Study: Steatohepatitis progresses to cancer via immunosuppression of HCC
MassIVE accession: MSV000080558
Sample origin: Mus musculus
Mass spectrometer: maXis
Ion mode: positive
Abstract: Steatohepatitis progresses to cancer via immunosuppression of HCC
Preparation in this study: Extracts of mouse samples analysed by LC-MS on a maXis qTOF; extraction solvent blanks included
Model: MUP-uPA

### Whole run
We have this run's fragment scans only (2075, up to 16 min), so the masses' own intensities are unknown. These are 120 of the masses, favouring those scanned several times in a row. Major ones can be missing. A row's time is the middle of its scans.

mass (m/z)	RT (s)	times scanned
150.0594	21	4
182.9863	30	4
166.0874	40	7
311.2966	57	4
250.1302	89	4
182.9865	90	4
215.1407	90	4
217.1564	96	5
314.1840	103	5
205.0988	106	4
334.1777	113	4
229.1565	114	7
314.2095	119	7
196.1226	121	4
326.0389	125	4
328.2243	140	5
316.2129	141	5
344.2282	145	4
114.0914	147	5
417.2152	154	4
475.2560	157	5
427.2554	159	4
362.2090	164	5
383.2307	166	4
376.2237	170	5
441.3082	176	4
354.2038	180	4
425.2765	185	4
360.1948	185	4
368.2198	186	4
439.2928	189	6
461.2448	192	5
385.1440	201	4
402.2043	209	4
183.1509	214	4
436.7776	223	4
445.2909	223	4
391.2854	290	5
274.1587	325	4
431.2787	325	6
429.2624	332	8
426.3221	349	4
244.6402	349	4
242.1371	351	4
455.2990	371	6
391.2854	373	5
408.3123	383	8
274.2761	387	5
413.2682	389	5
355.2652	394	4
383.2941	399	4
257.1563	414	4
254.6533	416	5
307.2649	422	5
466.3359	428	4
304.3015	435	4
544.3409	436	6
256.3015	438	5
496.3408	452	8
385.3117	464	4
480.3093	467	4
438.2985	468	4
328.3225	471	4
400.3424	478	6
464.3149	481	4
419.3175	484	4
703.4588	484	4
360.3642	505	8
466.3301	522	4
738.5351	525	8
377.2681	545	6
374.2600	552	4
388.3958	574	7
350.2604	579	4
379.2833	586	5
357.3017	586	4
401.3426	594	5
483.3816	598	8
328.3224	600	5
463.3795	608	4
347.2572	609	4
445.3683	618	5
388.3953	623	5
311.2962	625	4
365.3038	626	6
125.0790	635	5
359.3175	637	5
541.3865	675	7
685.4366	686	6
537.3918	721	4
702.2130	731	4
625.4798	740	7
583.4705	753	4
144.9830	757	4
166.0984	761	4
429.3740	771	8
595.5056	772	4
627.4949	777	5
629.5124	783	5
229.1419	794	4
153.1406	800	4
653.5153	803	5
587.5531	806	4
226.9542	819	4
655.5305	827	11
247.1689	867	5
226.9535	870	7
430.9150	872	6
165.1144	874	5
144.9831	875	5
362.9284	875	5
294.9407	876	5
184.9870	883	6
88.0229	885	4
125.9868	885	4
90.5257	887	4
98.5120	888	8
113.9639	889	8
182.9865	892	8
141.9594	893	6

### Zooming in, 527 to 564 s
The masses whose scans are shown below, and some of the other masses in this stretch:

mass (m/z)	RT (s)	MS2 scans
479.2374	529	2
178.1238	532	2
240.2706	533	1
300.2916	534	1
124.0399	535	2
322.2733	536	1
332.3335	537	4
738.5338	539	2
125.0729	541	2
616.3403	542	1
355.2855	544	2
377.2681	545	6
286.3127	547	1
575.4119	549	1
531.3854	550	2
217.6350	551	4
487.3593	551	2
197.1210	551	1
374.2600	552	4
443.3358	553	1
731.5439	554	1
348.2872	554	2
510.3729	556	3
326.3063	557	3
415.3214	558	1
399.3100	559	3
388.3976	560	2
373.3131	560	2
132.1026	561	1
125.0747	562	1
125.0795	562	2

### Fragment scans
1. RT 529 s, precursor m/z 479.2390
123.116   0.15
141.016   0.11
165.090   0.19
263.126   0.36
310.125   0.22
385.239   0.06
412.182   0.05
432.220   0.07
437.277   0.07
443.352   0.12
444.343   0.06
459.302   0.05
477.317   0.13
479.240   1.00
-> No formula scored well. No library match.

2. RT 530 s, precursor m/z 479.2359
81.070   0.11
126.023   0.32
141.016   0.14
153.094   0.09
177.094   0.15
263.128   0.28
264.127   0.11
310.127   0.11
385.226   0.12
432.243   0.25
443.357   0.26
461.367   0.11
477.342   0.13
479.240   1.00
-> No formula scored well. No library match.

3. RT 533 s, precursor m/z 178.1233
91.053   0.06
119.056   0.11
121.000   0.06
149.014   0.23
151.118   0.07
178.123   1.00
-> Ion formula probably C11H16NO+.

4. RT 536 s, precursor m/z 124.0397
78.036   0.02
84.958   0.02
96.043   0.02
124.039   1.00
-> Ion formula probably C6H6NO2+.

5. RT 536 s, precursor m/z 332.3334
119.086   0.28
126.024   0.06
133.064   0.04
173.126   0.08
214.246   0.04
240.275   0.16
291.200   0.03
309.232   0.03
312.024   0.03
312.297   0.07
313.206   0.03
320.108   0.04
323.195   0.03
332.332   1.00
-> Ion formula probably C23H42N+. A better scan would help confirm this.

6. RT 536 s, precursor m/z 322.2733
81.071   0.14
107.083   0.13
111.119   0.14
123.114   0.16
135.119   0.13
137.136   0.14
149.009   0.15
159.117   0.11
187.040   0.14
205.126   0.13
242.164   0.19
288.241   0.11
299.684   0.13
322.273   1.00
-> The ion is C20H36NO2+.

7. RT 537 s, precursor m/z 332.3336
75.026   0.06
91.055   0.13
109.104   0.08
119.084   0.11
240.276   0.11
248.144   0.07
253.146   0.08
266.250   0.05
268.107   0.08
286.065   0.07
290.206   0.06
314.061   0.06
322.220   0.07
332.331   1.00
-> Ion formula probably C23H42N+. A better scan would help confirm this.

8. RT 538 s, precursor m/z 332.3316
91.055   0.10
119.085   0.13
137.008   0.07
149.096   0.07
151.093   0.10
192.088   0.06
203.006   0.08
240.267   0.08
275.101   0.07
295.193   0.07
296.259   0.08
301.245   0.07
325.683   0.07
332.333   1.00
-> Ion formula probably C23H42N+.

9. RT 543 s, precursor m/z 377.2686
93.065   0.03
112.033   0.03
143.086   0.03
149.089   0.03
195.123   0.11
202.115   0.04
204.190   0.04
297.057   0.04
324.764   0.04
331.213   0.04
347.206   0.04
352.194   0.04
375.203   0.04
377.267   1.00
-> Ion formula probably C23H37O4+. A better scan would help confirm this.

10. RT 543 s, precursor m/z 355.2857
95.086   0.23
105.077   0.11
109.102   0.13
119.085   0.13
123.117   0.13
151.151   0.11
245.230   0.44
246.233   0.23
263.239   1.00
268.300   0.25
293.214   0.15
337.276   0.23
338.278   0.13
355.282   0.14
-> Probably MG 18:2, C21H38O4, as [M+H]+.
Annotated peaks: 95.086 C7H11+; 109.102 C8H13+; 119.085 C9H11+; 123.117 C9H15+; 263.239 C18H31O+ (loss of C3H8O3); 293.214 C18H29O3+; 337.276 C21H37O3+ (loss of H2O); 355.282 precursor

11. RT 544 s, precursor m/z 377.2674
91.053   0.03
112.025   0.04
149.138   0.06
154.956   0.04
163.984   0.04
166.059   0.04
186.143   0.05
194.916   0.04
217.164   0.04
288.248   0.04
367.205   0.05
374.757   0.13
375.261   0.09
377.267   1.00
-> Appears at about the same time as scan 10, and together they fit one molecule, C21H38O4, as [M+H]+ there and [M+Na]+ here. From this scan alone: Ion formula probably C23H37O4+. A better scan would help confirm this.

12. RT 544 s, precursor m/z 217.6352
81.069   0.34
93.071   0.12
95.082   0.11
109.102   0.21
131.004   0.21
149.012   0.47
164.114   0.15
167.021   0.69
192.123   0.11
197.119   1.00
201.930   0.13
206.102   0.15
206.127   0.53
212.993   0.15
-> No formula scored well. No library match.

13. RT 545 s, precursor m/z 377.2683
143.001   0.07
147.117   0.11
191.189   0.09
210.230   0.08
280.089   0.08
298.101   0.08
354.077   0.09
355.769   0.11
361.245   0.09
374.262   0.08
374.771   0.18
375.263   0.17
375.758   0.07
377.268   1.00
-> Comes out with scan 10, and the two masses fit one molecule, C21H38O4, as [M+H]+ there and [M+Na]+ here. From this scan alone: Ion formula probably C23H37O4+. A better scan would help confirm this.

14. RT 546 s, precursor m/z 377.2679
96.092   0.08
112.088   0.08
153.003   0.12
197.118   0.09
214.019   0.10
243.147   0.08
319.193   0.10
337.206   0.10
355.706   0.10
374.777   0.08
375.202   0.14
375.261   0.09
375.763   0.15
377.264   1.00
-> Elutes with scan 10, and together they fit one molecule, C21H38O4, as [M+H]+ there and [M+Na]+ here. From this scan alone: Ion formula probably C23H37O4+. A better scan would help confirm this.

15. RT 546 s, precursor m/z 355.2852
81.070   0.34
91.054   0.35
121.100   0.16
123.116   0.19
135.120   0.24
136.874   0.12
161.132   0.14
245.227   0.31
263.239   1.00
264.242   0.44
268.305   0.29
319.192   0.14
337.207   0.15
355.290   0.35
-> Tentatively the lipid MG 18:2 (C21H38O4, [M+H]+).
Annotated peaks: 81.070 C6H9+; 91.054 C7H7+; 121.100 C9H13+; 123.116 C9H15+; 161.132 C12H17+; 245.227 C18H29+; 263.239 C18H31O+ (loss of C3H8O3)

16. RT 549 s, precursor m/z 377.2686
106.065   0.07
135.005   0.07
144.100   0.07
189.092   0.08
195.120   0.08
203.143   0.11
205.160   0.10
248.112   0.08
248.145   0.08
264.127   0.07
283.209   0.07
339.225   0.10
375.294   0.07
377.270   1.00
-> Appears at about the same time as scan 10, and together they fit one molecule, C21H38O4, as [M+H]+ there and [M+Na]+ here. That would make the ion C21H38NaO4+.

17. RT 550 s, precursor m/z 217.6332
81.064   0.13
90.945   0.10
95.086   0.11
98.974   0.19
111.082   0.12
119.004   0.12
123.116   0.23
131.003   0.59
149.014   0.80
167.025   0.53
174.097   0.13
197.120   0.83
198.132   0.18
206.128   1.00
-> No formula scored well. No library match.

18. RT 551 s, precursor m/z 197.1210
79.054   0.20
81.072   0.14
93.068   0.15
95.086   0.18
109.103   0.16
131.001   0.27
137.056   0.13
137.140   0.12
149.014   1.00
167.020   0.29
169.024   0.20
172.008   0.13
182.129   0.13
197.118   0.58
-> No formula scored well. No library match.

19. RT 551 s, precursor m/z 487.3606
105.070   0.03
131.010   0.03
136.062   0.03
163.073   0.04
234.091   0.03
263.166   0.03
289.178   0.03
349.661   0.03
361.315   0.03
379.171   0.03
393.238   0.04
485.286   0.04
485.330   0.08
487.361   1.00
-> By mass alone: 105.070 C8H9+. No formula scored well. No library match.

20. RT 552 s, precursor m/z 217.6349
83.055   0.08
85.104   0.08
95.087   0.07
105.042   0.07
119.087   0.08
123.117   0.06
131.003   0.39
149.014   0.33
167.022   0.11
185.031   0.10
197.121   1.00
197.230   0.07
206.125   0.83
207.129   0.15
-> No formula scored well. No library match.

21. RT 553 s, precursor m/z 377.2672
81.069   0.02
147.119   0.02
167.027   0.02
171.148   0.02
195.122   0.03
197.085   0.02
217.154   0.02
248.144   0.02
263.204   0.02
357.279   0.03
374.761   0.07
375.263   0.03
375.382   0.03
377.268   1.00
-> Comes out with scan 10, and the two masses fit one molecule, C21H38O4, as [M+H]+ there and [M+Na]+ here. From this scan alone: Ion formula probably C23H37O4+. A better scan would help confirm this.

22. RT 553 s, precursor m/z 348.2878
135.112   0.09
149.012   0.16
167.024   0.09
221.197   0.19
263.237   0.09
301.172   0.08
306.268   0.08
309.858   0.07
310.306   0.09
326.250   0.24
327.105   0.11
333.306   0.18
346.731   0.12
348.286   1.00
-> The ion is C20H39NNaO2+. Another ion of the same compound would help confirm this.

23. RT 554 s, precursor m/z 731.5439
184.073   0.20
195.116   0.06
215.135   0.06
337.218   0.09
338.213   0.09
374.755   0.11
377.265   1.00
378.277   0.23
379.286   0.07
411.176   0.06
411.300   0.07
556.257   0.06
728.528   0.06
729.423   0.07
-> The ion is C42H76NaO8+. A better scan would help confirm this.
Annotated peaks: 379.286 C23H39O4+

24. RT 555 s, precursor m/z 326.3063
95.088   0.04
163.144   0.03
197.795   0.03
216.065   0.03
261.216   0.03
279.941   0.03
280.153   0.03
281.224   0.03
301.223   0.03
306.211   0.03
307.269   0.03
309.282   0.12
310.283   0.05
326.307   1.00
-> The ion is C20H40NO2+.

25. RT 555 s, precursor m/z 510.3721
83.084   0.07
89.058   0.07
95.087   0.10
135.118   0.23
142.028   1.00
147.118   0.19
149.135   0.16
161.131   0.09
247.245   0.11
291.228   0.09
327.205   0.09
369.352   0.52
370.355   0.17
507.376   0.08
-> Likely formula C29H52NO4P ([M+H]+, ion C29H53NO4P+). Class: Steroids and steroid derivatives.
Annotated peaks: 83.084 C6H11+; 95.087 C7H11+; 135.118 C10H15+; 147.118 C11H15+; 161.131 C12H17+; 327.205 C18H32O3P+; 369.352 C27H45+
Chance of each structure: CC(C)CCCC(C)C1CCC2C3CC=C4CC(OP(=O)(O)OCCN)CCC4(C)C3CCC12C as [M+H]+: 0.06; CC(C)CCCC(C)C1CCC2C3CC=C4CC(OP5(=O)OCCO5)CCC4(C)C3CCC12C as [M+NH4]+: 0.04; none of these: 0.90

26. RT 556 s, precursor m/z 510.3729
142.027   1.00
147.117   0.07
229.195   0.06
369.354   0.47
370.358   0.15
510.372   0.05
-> Likely CC(C)CCCC(C)C1CCC2C3CC=C4CC(OP(=O)(O)OCCN)CCC4(C)C3CCC12C or a close isomer (C29H52NO4P, [M+H]+).
Annotated peaks: 147.117 C11H15+; 229.195 C17H25+; 369.354 C27H45+; 510.372 precursor
Chance of each structure for C29H52NO4P [M+H]+: CC(C)CCCC(C)C1CCC2C3CC=C4CC(OP(=O)(O)OCCN)CCC4(C)C3CCC12C: 0.35; none of these: 0.65

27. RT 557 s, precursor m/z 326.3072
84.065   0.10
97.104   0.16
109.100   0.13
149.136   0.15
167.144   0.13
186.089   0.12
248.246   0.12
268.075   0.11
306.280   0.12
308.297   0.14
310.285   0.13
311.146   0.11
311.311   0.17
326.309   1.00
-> Ion formula probably C20H40NO2+.

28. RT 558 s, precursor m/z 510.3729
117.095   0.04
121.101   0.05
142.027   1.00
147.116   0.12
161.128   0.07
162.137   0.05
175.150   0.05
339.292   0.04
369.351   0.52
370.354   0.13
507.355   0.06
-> Likely CC(C)CCCC(C)C1CCC2C3CC=C4CC(OP(=O)(O)OCCN)CCC4(C)C3CCC12C or a close isomer (C29H52NO4P, [M+H]+).
Annotated peaks: 121.101 C9H13+; 147.116 C11H15+; 175.150 C13H19+; 369.351 C27H45+
Chance of each structure for C29H52NO4P [M+H]+: CC(C)CCCC(C)C1CCC2C3CC=C4CC(OP(=O)(O)OCCN)CCC4(C)C3CCC12C: 0.34; none of these: 0.66

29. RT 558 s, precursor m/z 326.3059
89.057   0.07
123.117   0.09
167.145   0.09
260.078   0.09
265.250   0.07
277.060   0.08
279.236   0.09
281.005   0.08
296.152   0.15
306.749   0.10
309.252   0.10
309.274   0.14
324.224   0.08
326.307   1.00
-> Ion formula probably C20H40NO2+.

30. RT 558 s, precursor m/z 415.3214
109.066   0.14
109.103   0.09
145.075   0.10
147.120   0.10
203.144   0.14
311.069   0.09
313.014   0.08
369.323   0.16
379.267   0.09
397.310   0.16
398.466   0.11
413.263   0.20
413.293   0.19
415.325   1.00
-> Ion formula probably C27H43O3+.

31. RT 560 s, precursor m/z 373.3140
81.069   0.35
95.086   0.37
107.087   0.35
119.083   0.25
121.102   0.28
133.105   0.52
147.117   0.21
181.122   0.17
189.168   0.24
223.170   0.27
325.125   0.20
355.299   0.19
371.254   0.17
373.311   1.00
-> Ion formula probably C25H41O2+. A better scan would help confirm this. Some main peaks are unassigned, so the spectrum may be mixed.

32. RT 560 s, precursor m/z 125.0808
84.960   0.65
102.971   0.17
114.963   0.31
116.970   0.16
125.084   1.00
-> Ion formula probably C5H9N4+. A better scan would help confirm this.

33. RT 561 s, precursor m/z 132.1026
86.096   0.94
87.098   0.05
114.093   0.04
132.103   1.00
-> Likely formula C6H13NO2 ([M+H]+, ion C6H14NO2+). A better scan would help confirm this.
Annotated peaks: 86.096 C5H12N+ (loss of CH2O2); 132.103 precursor
Chance of each structure for C6H13NO2 [M+H]+: Leucine, CC(C)CC(N)C(=O)O: 0.44; Isoleucine, CCC(C)C(N)C(=O)O: 0.07; none of these: 0.49

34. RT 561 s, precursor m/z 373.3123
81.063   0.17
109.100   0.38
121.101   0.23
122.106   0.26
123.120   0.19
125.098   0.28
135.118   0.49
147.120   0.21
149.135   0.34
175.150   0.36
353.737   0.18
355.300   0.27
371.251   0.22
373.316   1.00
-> Mass differences fit H2O to 355.300. By mass alone: 135.118 C10H15+, 125.098 C8H13O+. Formula candidates: C22H45O2S+ 0.09. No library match.

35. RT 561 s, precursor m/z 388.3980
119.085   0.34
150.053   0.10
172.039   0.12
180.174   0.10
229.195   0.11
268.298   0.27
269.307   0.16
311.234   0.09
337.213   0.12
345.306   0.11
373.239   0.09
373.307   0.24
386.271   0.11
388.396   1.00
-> Ion formula probably C27H50N+. A better scan would help confirm this.

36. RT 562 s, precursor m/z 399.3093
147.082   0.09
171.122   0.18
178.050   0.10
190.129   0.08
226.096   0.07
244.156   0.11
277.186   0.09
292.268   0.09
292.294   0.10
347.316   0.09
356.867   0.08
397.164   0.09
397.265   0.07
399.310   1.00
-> Ion formula probably C23H43O5+. Another ion of the same compound would help confirm this.

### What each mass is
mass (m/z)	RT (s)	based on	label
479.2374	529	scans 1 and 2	unknown
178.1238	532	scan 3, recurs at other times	tentatively C11H16NO+ (perhaps background, or a peak's tail)
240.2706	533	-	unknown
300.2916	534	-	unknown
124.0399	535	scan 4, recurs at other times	tentatively C6H6NO2+ (perhaps background, or a peak's tail)
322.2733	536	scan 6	probably C20H36NO2+
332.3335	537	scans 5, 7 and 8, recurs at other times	tentatively C23H42N+ (perhaps background, or a peak's tail)
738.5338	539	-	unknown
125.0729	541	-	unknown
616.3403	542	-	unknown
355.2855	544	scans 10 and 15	likely MG 18:2, C21H38O4 [M+H]+, though it lies in a PEG-type series
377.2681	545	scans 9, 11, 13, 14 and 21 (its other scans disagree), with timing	tentatively C23H37O4+, though it may just be [M+Na]+ of the molecule that gives 355.2855 (likely MG 18:2)
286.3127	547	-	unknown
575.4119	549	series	likely an ethoxylated polymer, one of a series 44.026 Da apart in neutral mass
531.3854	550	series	likely an ethoxylated polymer, one of a series 44.026 Da apart in neutral mass
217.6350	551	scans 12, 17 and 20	unknown
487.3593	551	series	likely an ethoxylated polymer, one of a series 44.026 Da apart in neutral mass
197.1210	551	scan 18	unknown
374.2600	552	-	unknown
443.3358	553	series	likely an ethoxylated polymer, one of a series 44.026 Da apart in neutral mass
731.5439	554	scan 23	probably C42H76NaO8+
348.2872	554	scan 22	probably C20H39NNaO2+
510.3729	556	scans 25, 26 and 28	likely CC(C)CCCC(C)C1CCC2C3CC=C4CC(OP(=O)(O)OCCN)CCC4(C)C3CCC12C or an isomer, C29H52NO4P [M+H]+
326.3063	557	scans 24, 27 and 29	probably C20H40NO2+
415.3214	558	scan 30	tentatively C27H43O3+
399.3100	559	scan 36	tentatively C23H43O5+, in a PEG-type series, so probably a contaminant
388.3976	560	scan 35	tentatively C27H50N+
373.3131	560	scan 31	tentatively C25H41O2+ (the spectrum may be mixed)
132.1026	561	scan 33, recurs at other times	probably C6H13NO2 [M+H]+ (perhaps background, or a peak's tail)
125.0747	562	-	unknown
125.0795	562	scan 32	tentatively C5H9N4+